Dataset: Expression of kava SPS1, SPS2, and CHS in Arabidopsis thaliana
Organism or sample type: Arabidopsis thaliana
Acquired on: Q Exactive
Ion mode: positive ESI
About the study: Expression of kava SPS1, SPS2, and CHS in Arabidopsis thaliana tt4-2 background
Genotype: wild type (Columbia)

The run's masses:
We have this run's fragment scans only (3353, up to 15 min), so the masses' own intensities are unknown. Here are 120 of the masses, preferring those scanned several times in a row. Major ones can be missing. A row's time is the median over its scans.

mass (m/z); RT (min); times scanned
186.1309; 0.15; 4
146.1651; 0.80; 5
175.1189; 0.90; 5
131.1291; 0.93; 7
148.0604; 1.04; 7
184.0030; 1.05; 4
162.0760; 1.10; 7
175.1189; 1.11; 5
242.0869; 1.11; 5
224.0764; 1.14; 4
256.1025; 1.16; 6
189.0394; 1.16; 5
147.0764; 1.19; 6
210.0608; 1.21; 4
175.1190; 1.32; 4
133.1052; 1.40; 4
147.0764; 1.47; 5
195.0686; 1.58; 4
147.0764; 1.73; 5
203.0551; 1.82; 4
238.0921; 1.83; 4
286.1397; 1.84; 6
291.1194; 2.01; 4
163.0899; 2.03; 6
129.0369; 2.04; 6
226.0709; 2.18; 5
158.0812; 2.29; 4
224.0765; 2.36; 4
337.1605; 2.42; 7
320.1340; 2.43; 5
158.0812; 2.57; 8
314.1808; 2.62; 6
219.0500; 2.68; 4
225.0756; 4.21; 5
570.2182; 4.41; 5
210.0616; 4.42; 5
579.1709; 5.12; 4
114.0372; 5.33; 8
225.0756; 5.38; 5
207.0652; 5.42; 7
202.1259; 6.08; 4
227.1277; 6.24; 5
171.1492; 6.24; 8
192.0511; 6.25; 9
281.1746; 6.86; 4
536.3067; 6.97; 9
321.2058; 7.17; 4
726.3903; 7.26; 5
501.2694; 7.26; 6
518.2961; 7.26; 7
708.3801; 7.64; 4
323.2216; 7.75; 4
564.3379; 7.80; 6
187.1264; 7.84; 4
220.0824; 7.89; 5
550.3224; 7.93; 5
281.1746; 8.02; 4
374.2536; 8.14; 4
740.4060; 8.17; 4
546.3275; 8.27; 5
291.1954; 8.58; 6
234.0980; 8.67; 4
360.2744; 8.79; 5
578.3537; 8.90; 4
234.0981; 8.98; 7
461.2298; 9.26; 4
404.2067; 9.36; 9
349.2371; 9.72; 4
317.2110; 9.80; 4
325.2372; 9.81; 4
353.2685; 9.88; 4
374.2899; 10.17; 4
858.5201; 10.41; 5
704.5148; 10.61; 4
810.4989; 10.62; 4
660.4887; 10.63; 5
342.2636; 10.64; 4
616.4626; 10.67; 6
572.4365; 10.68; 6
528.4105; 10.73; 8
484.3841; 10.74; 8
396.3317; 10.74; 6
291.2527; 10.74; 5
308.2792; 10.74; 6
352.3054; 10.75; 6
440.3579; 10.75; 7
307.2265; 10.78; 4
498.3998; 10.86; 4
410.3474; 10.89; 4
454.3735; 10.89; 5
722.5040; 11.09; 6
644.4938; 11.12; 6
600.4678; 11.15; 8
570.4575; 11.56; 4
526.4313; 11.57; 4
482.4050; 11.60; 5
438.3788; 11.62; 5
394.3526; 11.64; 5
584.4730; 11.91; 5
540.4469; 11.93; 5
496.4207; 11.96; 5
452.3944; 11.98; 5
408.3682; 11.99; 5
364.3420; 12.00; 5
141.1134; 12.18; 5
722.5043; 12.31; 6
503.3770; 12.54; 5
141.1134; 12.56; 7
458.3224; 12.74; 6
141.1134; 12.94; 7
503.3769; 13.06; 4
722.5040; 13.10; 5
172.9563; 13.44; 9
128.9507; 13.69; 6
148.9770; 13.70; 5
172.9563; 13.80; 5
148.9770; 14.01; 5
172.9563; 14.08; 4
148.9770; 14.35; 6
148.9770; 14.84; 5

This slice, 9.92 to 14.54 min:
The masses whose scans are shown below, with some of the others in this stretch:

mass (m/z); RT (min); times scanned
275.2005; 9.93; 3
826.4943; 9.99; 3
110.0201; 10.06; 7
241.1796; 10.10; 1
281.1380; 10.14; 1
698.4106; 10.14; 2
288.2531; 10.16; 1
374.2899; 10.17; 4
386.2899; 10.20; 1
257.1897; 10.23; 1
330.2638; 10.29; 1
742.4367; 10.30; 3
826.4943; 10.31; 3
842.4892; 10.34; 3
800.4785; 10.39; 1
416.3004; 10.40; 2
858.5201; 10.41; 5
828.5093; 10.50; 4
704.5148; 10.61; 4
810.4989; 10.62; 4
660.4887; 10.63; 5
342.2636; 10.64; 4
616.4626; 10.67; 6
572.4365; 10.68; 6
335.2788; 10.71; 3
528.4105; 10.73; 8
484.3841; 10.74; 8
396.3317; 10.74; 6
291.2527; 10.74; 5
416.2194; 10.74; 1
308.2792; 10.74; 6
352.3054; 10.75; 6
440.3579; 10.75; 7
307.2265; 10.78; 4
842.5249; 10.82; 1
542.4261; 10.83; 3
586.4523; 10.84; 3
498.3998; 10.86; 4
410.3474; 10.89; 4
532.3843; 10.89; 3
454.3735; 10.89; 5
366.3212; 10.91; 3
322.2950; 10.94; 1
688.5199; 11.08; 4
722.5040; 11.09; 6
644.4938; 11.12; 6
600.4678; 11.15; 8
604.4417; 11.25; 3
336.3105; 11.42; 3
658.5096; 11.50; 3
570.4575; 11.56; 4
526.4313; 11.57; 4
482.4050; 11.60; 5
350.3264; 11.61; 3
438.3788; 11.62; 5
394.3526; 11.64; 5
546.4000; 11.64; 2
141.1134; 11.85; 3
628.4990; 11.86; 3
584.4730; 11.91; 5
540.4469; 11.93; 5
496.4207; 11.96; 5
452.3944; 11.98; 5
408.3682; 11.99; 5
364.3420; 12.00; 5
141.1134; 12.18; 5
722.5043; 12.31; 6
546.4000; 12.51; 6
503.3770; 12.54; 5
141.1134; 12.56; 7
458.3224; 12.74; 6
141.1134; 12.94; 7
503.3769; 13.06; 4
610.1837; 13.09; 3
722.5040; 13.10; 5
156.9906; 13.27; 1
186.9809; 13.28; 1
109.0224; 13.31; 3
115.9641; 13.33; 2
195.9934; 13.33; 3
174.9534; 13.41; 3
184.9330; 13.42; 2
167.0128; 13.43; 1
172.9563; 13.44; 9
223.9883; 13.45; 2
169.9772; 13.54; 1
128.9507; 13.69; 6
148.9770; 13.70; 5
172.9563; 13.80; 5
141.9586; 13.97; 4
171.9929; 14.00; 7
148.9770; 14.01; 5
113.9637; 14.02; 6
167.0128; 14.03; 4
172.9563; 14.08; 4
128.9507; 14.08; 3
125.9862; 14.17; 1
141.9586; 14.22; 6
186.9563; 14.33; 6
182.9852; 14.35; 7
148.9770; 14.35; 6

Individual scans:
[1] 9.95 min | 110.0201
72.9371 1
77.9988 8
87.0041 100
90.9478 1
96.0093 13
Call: Likely inorganic or metal-containing ion. (p = 0.92)

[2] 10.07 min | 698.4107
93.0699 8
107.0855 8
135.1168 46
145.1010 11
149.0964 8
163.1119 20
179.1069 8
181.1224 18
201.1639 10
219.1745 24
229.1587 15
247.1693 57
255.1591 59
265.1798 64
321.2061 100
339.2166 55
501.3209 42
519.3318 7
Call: Likely formula C36H56O12 ([M+NH4]+, ion C36H60NO12+). (p = 0.95).
Peaks: 93.0699: C7H9+; 107.0855: C8H11+; 135.1168: C10H15+; 145.1010: C11H13+; 149.0964: C10H13O+; 163.1119: C11H15O+; 179.1069: C11H15O2+; 181.1224: C11H17O2+; 201.1639: C15H21+; 219.1745: C15H23O+; 229.1587: C16H21O+; 247.1693: C16H23O2+; 255.1591: C14H23O4+; 265.1798: C16H25O3+; 321.2061: C19H29O4+; 339.2166: C19H31O5+; 501.3209: C30H45O6+ loss of C6H15NO6; 519.3318: C30H47O7+ loss of C6H13NO5

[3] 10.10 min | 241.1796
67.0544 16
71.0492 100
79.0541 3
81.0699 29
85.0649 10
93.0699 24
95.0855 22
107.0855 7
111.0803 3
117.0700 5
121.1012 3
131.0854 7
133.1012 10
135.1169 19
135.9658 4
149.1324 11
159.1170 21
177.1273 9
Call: Likely formula C14H24O3 ([M+H]+, ion C14H25O3+). (p = 0.86).
Peaks: 67.0544: C5H7+ loss of C9H18O3; 71.0492: C4H7O+ loss of C10H18O2; 81.0699: C6H9+ loss of C8H16O3; 85.0649: C5H9O+ loss of C9H16O2; 93.0699: C7H9+ loss of C7H16O3; 95.0855: C7H11+ loss of C7H14O3; 107.0855: C8H11+ loss of C6H14O3; 117.0700: C9H9+; 131.0854: C10H11+; 135.1169: C10H15+ loss of C4H10O3; 149.1324: C11H17+ loss of C3H8O3; 159.1170: C12H15+; 177.1273: C12H17O+
Chance of each structure for C14H24O3 [M+H]+: methyl 12-methoxydodeca-9,11-dienoate, COC=CC=CCCCCCCCC(=O)OC (0.21); not listed (0.79)

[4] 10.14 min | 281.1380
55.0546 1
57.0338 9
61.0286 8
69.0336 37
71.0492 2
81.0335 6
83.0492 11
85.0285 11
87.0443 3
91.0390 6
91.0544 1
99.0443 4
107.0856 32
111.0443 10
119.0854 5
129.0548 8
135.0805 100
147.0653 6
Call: The ion is C15H21O5+. (p = 1.00).
Peaks: 57.0338: C3H5O+; 61.0286: C2H5O2+; 69.0336: C4H5O+; 81.0335: C5H5O+; 83.0492: C5H7O+ loss of C10H14O4; 85.0285: C4H5O2+ loss of C11H16O3; 91.0390: C3H7O3+ loss of C12H14O2; 107.0856: C8H11+ loss of C7H10O5; 111.0443: C6H7O2+ loss of C9H14O3; 119.0854: C9H11+ loss of C6H10O5; 129.0548: C6H9O3+ loss of C9H12O2; 135.0805: C9H11O+ loss of C6H10O4; 147.0653: C6H11O4+ loss of C9H10O
Chance of each structure for C15H22O6 [M+H-H2O]+: Cc1ccc(C2OC(CO)C(O)C(C(O)CO)O2)cc1C (0.27); Cc1ccc(C2OCC(O)C(C(O)C(O)CO)O2)cc1C (0.09); Cc1ccc(C2OCC(O)C(C(O)C(O)CO)O2)c(C)c1 (0.07); not listed (0.57)

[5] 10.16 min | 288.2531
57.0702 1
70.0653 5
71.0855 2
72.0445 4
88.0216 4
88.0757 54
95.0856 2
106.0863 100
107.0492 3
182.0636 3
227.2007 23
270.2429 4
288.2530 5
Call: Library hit: Lauryl diethanolamide; C16H33NO3; [M+H]+; C(CCCCCCCCCC)C(=O)N(CCO)CCO. Chain, branch and double-bond positions are not determined.
Peaks: 70.0653: C4H8N+; 88.0757: C4H10NO+; 106.0863: C4H12NO2+ loss of C12H22O; 227.2007: C14H27O2+ loss of C2H7NO; 270.2429: C16H32NO2+ loss of H2O; 288.2530: C16H34NO3+ (precursor)

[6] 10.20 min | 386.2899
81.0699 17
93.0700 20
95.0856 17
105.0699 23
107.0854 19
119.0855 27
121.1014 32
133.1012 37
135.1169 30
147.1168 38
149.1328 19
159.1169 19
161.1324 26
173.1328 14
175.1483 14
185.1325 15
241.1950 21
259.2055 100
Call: A weak lead: MG 18:3;O, C21H36O5, [M+NH4]+. (p = 0.55).
Peaks: 81.0699: C6H9+; 93.0700: C7H9+; 95.0856: C7H11+; 105.0699: C8H9+; 107.0854: C8H11+; 119.0855: C9H11+; 121.1014: C9H13+; 133.1012: C10H13+; 135.1169: C10H15+; 147.1168: C11H15+; 149.1328: C11H17+; 159.1169: C12H15+; 161.1324: C12H17+; 173.1328: C13H17+; 175.1483: C13H19+; 185.1325: C14H17+; 241.1950: C18H25+; 259.2055: C18H27O+

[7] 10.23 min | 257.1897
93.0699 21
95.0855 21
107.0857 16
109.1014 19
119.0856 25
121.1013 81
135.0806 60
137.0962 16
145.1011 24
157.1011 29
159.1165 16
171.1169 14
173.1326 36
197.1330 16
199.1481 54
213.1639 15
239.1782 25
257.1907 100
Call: The ion is C18H25O+. (p = 1.00). Class: Prenol lipids.
Peaks: 93.0699: C7H9+ loss of C11H16O; 95.0855: C7H11+ loss of C11H14O; 107.0857: C8H11+ loss of C10H14O; 109.1014: C8H13+ loss of C10H12O; 119.0856: C9H11+ loss of C9H14O; 121.1013: C9H13+ loss of C9H12O; 135.0806: C9H11O+ loss of C9H14; 137.0962: C9H13O+ loss of C9H12; 145.1011: C11H13+ loss of C7H12O; 157.1011: C12H13+ loss of C6H12O; 159.1165: C12H15+ loss of C6H10O; 171.1169: C13H15+ loss of C5H10O; 173.1326: C13H17+ loss of C5H8O; 197.1330: C15H17+ loss of C3H8O; 199.1481: C15H19+ loss of C3H6O; 213.1639: C16H21+ loss of C2H4O; 257.1907: C18H25O+ (precursor)

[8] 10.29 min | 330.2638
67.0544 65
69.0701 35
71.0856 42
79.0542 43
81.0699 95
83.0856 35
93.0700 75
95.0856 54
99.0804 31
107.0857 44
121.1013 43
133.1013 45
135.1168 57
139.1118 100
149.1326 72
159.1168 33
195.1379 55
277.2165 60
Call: Likely formula C18H32O4 ([M+NH4]+, ion C18H36NO4+). (p = 0.96).
Peaks: 67.0544: C5H7+; 69.0701: C5H9+; 71.0856: C5H11+; 79.0542: C6H7+; 81.0699: C6H9+; 83.0856: C6H11+; 93.0700: C7H9+; 95.0856: C7H11+; 99.0804: C6H11O+; 107.0857: C8H11+; 121.1013: C9H13+; 133.1013: C10H13+; 135.1168: C10H15+; 139.1118: C9H15O+ loss of C9H21NO3; 149.1326: C11H17+; 159.1168: C12H15+; 277.2165: C18H29O2+ loss of 2 H2O + NH3

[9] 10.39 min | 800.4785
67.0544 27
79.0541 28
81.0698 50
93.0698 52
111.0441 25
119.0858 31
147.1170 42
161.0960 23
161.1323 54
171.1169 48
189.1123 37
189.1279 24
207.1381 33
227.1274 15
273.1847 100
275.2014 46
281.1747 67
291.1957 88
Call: Ion formula probably C41H70NO14+. (p = 0.88).
Peaks: 67.0544: C5H7+; 79.0541: C6H7+; 81.0698: C6H9+; 93.0698: C7H9+; 111.0441: C6H7O2+; 119.0858: C9H11+; 147.1170: C11H15+; 161.0960: C11H13O+; 161.1323: C12H17+; 171.1169: C13H15+; 189.1123: C9H17O4+; 189.1279: C13H17O+; 207.1381: C13H19O2+; 227.1274: C12H19O4+; 273.1847: C18H25O2+; 275.2014: C18H27O2+; 281.1747: C16H25O4+; 291.1957: C18H27O3+

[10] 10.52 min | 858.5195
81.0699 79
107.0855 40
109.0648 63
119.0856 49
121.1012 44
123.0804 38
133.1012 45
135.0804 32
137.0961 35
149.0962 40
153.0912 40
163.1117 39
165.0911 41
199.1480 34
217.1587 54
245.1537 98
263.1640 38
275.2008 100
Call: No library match. No formula scored well. Low-mass fragments fit 165.0911 C10H13O2+, 163.1117 C11H15O+, 153.0912 C9H13O2+, 149.0962 C10H13O+, 137.0961 C9H13O+, 135.0804 C9H11O+, 133.1012 C10H13+, 123.0804 C8H11O+, 121.1012 C9H13+, 119.0856 C9H11+, 109.0648 C7H9O+, 107.0855 C8H11+, 81.0699 C6H9+.

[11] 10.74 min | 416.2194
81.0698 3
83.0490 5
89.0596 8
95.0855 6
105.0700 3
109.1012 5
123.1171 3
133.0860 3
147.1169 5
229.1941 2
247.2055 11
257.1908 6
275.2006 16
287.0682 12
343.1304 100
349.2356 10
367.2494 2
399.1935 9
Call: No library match. Tentative formulas, best first: C20H35NO6P+ 0.78; C25H31NNaO3+ 0.08. Assuming C20H35NO6P+: peaks explained: 399.1935 C20H32O6P+, 343.1304 C16H24O6P+, 287.0682 C12H16O6P+, 275.2006 C18H27O2+, 257.1908 C18H25O+, 247.2055 C17H27O+, 147.1169 C11H15+, 109.1012 C8H13+, 95.0855 C7H11+, 89.0596 C4H9O2+, 83.0490 C5H7O+. Mass differences fit C2H8NO4P to 275.2006.

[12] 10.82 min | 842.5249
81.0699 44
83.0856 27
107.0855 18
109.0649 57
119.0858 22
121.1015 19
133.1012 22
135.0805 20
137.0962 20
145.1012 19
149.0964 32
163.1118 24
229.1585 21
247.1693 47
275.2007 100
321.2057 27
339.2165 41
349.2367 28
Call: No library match. No formula scored well. Low-mass fragments fit 163.1118 C11H15O+, 149.0964 C10H13O+, 145.1012 C11H13+, 137.0962 C9H13O+, 135.0805 C9H11O+, 133.1012 C10H13+, 121.1015 C9H13+, 119.0858 C9H11+, 109.0649 C7H9O+, 107.0855 C8H11+, 83.0856 C6H11+, 81.0699 C6H9+.

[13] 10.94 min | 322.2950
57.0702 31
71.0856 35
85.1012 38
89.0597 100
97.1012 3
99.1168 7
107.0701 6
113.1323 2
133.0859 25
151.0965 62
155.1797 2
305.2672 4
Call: [M+NH4]+ of C17H36O4; probably 2-[2-(2-undecoxyethoxy)ethoxy]ethanol, CCCCCCCCCCCOCCOCCOCCO or a near isomer. (p = 0.72). Class: Organooxygen compounds.
Peaks: 57.0702: C4H9+; 71.0856: C5H11+; 85.1012: C6H13+; 99.1168: C7H15+; 107.0701: C4H11O3+; 151.0965: C6H15O4+ loss of C11H25N

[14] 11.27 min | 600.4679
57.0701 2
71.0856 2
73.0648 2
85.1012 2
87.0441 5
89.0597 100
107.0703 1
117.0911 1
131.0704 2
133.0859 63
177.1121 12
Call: [M+NH4]+ of C30H62O10; probably Polidocanol, CCCCCCCCCCCCOCCOCCOCCOCCOCCOCCOCCOCCOCCO or a near isomer. (p = 0.86). Class: Organooxygen compounds.
Peaks: 87.0441: C4H7O2+; 89.0597: C4H9O2+; 133.0859: C6H13O3+; 177.1121: C8H17O4+

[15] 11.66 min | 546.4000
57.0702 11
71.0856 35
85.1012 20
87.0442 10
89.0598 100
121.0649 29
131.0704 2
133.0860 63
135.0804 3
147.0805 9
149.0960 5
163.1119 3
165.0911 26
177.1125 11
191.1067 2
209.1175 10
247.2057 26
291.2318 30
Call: Tentatively CCCCCCCCCc1ccc(OCCOCCOCCOCCOCCOCCOCCO)cc1 or a related isomer (C29H52O8, [M+NH4]+). (p = 0.52). Class: Benzene and substituted derivatives.
Peaks: 57.0702: C4H9+; 71.0856: C5H11+; 85.1012: C6H13+; 87.0442: C4H7O2+; 121.0649: C8H9O+; 147.0805: C10H11O+; 149.0960: C10H13O+; 165.0911: C10H13O2+; 209.1175: C12H17O3+; 247.2057: C17H27O+; 291.2318: C19H31O2+
Chance of each structure for C29H52O8 [M+NH4]+: CCCCCCCCCc1ccc(OCCOCCOCCOCCOCCOCCOCCO)cc1 (0.11); CCCCCCC(C)(C)c1ccc(OCCOCCOCCOCCOCCOCCOCCO)cc1 (0.11); not listed (0.78)

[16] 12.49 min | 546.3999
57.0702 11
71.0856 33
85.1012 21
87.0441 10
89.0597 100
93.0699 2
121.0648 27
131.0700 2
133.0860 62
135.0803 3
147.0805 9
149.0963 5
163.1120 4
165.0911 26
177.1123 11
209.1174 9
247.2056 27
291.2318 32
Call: Tentatively CCCCCCCCCc1ccc(OCCOCCOCCOCCOCCOCCOCCO)cc1 or a related isomer (C29H52O8, [M+NH4]+). (p = 0.52). Class: Benzene and substituted derivatives.
Peaks: 57.0702: C4H9+; 71.0856: C5H11+; 85.1012: C6H13+; 87.0441: C4H7O2+; 121.0648: C8H9O+; 147.0805: C10H11O+; 149.0963: C10H13O+; 163.1120: C11H15O+; 165.0911: C10H13O2+; 209.1174: C12H17O3+; 247.2056: C17H27O+; 291.2318: C19H31O2+
Chance of each structure for C29H52O8 [M+NH4]+: CCCCCCCCCc1ccc(OCCOCCOCCOCCOCCOCCOCCO)cc1 (0.17); CCCCCCC(C)(C)c1ccc(OCCOCCOCCOCCOCCOCCOCCO)cc1 (0.17); not listed (0.66)

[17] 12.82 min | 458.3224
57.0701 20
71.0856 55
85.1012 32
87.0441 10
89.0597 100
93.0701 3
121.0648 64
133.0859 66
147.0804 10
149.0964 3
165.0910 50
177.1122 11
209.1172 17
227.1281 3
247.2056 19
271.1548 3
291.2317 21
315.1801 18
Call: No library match. No formula scored well. Low-mass fragments fit 133.0859 C6H13O3+, 121.0648 C8H9O+, 89.0597 C4H9O2+, 87.0441 C4H7O2+, 85.1012 C6H13+, 71.0856 C5H11+, 57.0701 C4H9+. Often a marker: 133.0859 (polyethylene glycol unit), 89.0597 (polyethylene glycol unit); isomers are possible.

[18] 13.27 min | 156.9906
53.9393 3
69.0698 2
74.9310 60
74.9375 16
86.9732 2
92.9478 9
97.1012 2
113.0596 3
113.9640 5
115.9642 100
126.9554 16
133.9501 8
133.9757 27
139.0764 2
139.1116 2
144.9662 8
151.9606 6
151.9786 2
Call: Likely inorganic or metal-containing ion. (p = 0.80)

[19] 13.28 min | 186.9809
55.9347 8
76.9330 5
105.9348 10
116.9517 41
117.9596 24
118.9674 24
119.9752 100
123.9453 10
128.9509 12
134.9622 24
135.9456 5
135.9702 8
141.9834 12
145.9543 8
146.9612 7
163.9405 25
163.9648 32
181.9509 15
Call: Likely inorganic or metal-containing ion. (p = 0.80)

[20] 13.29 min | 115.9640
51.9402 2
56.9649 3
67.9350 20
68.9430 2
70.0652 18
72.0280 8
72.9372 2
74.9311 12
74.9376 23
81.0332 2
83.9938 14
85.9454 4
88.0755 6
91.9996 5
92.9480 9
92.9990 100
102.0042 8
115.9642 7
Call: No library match. No formula scored well.

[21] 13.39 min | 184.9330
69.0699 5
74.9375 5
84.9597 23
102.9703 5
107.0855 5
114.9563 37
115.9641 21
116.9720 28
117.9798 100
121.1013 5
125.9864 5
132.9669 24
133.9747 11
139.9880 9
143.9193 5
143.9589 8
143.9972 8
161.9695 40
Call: Likely inorganic or metal-containing ion. (p = 0.80)

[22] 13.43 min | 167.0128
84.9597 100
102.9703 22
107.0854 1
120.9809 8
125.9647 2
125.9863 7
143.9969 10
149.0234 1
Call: Likely inorganic or metal-containing ion. (p = 0.80)

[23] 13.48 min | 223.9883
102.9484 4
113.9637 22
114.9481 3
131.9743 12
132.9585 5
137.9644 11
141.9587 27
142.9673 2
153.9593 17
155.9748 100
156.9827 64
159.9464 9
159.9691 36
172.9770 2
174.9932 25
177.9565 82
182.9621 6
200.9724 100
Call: Likely inorganic or metal-containing ion. (p = 0.80)

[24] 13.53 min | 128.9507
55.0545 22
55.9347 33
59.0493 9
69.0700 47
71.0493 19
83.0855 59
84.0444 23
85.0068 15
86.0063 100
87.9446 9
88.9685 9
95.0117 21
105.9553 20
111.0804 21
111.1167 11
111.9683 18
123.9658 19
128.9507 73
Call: Ion formula probably C2H3Cl2O2+. The call may need more than this one scan. Much of the strong signal is not assigned to this ion.

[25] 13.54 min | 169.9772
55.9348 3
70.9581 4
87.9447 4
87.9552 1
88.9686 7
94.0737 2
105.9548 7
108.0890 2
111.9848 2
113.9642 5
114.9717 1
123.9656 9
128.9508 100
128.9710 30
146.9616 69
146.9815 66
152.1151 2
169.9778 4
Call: Likely inorganic or metal-containing ion. (p = 0.80)

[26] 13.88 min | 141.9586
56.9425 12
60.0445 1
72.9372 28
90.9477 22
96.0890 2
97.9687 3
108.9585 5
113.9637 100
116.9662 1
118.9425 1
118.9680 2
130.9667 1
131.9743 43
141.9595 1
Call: Likely inorganic or metal-containing ion. (p = 0.80)

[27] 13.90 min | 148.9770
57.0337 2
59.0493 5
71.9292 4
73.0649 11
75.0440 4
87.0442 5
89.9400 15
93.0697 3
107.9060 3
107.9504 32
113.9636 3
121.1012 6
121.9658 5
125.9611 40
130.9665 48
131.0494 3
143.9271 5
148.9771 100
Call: Probably not a sample metabolite as such: iron adduct ion, FeC2H7NO3+. (p = 0.97)

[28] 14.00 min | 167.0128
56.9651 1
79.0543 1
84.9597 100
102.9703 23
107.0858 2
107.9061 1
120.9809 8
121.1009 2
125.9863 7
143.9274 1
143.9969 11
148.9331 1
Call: Likely inorganic or metal-containing ion. (p = 0.80)

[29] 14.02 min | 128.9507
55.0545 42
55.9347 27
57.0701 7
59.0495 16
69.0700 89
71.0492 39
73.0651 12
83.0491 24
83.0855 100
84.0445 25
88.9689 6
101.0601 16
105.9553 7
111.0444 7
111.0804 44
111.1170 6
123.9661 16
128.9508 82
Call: Ion formula probably C2H3Cl2O2+. The call may need more than this one scan. Much of the strong signal is not assigned to this ion.

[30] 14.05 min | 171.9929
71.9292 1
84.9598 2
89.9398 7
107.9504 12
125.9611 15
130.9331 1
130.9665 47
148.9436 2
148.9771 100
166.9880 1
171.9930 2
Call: Likely inorganic or metal-containing ion. (p = 0.80)

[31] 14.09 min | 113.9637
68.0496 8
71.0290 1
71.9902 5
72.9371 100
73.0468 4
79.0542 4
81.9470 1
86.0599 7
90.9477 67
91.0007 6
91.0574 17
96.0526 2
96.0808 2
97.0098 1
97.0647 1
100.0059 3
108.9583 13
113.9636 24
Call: Probably not a sample metabolite as such: iron adduct ion, FeC2H4NO+. (p = 0.97)

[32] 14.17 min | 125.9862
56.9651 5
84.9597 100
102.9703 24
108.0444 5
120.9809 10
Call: Probably not a sample metabolite as such: calcium adduct ion, CaC3H4NO2+. (p = 0.65)

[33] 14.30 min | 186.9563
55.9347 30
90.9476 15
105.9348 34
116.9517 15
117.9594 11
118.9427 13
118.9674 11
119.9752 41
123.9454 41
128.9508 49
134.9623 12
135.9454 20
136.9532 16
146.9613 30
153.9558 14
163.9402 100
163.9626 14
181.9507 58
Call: Likely inorganic or metal-containing ion. (p = 0.80)

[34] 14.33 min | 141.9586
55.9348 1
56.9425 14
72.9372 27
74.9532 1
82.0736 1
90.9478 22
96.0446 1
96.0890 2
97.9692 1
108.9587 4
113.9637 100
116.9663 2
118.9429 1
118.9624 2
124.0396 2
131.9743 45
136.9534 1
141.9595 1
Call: Likely inorganic or metal-containing ion. (p = 0.80)

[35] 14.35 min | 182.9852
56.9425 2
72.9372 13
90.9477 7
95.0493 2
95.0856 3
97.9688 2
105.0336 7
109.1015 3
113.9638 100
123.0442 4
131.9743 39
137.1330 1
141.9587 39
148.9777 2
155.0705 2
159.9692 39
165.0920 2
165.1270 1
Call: Likely inorganic or metal-containing ion. (p = 0.80)

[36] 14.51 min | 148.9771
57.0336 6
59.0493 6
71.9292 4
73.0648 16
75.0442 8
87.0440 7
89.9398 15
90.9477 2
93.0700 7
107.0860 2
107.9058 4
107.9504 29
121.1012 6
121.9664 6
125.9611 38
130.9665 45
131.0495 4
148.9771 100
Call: Probably not a sample metabolite as such: iron adduct ion, FeC2H7NO3+. (p = 0.97)

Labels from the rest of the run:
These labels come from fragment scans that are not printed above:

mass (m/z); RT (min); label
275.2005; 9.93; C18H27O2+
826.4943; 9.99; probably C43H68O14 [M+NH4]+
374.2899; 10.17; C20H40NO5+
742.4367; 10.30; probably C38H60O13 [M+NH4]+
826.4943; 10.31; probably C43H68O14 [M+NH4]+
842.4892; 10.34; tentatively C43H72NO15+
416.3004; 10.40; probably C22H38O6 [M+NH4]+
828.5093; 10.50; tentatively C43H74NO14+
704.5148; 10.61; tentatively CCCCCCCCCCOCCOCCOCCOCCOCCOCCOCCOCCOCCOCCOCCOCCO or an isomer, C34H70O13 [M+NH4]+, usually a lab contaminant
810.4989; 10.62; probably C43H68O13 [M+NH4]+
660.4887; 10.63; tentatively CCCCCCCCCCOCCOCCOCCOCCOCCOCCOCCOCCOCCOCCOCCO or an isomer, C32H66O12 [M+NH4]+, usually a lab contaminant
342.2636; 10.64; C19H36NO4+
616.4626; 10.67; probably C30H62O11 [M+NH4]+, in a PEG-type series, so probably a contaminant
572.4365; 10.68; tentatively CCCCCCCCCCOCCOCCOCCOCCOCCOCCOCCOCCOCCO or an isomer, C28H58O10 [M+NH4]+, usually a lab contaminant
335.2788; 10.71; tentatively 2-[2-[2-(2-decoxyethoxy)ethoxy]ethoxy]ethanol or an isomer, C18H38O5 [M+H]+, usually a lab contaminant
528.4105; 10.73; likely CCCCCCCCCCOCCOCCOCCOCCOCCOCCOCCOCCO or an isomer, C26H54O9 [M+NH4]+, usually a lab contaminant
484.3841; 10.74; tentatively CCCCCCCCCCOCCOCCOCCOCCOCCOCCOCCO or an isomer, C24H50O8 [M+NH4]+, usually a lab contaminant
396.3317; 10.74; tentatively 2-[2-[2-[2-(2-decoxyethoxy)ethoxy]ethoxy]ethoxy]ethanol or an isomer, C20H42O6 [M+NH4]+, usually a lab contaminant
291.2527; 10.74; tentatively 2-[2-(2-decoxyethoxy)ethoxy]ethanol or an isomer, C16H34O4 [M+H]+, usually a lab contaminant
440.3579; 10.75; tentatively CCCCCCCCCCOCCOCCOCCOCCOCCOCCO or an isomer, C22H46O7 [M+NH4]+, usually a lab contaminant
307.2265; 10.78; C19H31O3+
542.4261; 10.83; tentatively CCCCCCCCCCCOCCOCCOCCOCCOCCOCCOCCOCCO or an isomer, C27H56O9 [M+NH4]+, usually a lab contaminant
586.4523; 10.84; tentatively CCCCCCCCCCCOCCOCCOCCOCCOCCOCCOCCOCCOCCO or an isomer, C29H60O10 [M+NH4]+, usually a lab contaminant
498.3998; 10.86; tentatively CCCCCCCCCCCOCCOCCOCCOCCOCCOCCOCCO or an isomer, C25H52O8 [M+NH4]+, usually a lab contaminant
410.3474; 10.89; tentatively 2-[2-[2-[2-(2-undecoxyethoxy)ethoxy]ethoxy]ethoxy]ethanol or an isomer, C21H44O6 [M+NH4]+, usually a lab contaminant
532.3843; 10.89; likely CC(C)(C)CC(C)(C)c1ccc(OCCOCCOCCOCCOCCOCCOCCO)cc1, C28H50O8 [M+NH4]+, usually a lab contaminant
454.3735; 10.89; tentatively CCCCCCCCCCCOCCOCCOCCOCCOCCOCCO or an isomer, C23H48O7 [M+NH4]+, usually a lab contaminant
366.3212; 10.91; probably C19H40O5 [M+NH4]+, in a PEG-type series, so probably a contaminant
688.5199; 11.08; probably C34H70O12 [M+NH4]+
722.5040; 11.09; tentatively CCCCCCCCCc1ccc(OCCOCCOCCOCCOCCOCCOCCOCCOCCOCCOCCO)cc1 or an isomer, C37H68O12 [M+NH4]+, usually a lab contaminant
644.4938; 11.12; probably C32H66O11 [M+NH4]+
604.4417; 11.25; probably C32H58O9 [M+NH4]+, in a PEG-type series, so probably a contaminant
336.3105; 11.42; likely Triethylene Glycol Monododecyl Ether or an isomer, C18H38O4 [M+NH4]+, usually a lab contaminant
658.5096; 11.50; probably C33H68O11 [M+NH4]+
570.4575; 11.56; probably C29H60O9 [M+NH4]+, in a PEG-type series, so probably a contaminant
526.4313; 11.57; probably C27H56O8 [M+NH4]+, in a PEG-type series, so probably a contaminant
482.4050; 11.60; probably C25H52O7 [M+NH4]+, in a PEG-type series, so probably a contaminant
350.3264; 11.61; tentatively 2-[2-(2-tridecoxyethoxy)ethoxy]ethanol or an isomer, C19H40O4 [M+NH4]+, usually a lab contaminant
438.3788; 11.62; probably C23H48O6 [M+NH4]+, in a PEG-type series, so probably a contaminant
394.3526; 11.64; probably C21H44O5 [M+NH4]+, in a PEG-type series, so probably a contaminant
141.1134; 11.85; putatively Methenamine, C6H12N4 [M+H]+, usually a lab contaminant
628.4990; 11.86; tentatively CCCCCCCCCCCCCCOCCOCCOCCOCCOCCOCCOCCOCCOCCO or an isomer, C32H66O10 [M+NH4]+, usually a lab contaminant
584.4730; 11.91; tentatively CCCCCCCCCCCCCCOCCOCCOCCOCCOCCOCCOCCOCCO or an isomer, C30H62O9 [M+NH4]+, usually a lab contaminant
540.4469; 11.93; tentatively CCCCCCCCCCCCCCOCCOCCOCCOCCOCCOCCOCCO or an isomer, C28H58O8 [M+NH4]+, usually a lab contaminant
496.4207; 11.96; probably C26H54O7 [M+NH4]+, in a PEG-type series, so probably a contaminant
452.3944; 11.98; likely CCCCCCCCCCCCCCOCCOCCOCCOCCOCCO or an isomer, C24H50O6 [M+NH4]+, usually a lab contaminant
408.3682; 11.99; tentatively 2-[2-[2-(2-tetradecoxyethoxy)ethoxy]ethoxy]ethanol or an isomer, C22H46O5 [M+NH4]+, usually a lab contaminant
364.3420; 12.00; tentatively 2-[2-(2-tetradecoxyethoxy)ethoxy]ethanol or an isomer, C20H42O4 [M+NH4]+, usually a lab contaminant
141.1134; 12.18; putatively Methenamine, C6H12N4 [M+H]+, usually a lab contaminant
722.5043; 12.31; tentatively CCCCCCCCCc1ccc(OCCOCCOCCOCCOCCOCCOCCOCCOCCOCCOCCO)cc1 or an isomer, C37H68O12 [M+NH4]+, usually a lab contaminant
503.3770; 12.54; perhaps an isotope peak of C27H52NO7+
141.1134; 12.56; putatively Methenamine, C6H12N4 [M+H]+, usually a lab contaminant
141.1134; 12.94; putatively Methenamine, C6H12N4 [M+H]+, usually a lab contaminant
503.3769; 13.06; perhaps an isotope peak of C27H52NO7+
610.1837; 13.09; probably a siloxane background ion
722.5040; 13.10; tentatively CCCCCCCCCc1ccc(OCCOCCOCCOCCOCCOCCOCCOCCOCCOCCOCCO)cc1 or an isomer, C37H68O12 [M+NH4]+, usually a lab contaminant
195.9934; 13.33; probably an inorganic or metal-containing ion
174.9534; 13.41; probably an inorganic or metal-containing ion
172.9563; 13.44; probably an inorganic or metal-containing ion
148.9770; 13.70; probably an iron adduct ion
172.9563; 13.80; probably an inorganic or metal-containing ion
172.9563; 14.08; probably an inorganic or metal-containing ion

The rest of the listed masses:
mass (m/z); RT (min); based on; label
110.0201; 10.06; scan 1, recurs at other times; probably an inorganic or metal-containing ion (perhaps background, or a peak's tail)
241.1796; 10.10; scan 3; probably C14H24O3 [M+H]+
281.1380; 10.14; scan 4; C15H21O5+
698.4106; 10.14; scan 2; probably C36H56O12 [M+NH4]+
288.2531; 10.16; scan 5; putatively Lauryl diethanolamide or an isomer, C16H33NO3 [M+H]+, usually a lab contaminant
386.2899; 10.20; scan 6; tentatively MG 18:3;O, C21H36O5 [M+NH4]+
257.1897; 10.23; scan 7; C18H25O+
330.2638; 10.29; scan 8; probably C18H32O4 [M+NH4]+
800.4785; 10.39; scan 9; tentatively C41H70NO14+
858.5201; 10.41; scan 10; not assigned
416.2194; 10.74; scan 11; not assigned
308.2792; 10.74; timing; probably [M+NH4]+ of the molecule that gives 291.2527 (tentatively 2-[2-(2-decoxyethoxy)ethoxy]ethanol or an isomer), usually a lab contaminant
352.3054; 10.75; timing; probably [M+NH4]+ of the molecule that gives 335.2788 (C18H38O5), usually a lab contaminant
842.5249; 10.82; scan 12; not assigned
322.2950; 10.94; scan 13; likely 2-[2-(2-undecoxyethoxy)ethoxy]ethanol or an isomer, C17H36O4 [M+NH4]+, usually a lab contaminant
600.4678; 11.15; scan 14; likely Polidocanol or an isomer, C30H62O10 [M+NH4]+, usually a lab contaminant
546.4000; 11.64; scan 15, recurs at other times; tentatively CCCCCCCCCc1ccc(OCCOCCOCCOCCOCCOCCOCCO)cc1 or an isomer, C29H52O8 [M+NH4]+, usually a lab contaminant (perhaps background, or a peak's tail)
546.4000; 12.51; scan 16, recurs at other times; tentatively CCCCCCCCCc1ccc(OCCOCCOCCOCCOCCOCCOCCO)cc1 or an isomer, C29H52O8 [M+NH4]+, usually a lab contaminant (perhaps background, or a peak's tail)
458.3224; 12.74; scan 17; not assigned
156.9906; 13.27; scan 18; probably an inorganic or metal-containing ion
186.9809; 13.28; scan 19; probably an inorganic or metal-containing ion
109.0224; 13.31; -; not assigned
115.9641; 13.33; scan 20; not assigned
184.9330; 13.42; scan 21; probably an inorganic or metal-containing ion
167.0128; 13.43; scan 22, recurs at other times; probably an inorganic or metal-containing ion (perhaps background, or a peak's tail)
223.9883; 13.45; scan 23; probably an inorganic or metal-containing ion
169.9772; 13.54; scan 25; probably an inorganic or metal-containing ion
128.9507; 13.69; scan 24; tentatively C2H3Cl2O2+ (the spectrum may be mixed)
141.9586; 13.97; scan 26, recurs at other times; probably an inorganic or metal-containing ion (perhaps background, or a peak's tail)
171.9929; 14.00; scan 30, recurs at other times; probably an inorganic or metal-containing ion (perhaps background, or a peak's tail)
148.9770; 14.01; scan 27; probably an iron adduct ion
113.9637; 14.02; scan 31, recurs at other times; probably an iron adduct ion (perhaps background, or a peak's tail)
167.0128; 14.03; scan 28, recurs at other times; probably an inorganic or metal-containing ion (perhaps background, or a peak's tail)
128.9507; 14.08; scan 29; tentatively C2H3Cl2O2+ (the spectrum may be mixed)
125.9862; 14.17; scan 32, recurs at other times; probably a calcium adduct ion (perhaps background, or a peak's tail)
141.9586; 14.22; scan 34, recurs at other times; probably an inorganic or metal-containing ion (perhaps background, or a peak's tail)
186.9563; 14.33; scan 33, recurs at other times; probably an inorganic or metal-containing ion (perhaps background, or a peak's tail)
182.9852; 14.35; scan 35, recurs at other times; probably an inorganic or metal-containing ion (perhaps background, or a peak's tail)
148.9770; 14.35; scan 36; probably an iron adduct ion

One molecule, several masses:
- At 10.71 min, 2 masses probably come from one molecule, tentatively 2-[2-[2-(2-decoxyethoxy)ethoxy]ethoxy]ethanol or an isomer (C18H38O5), usually a lab contaminant: 335.2788 [M+H]+ and 352.3054 [M+NH4]+.
- At 10.74 min, 2 masses probably come from one molecule, tentatively 2-[2-(2-decoxyethoxy)ethoxy]ethanol or an isomer (C16H34O4), usually a lab contaminant: 291.2527 [M+H]+ and 308.2792 [M+NH4]+.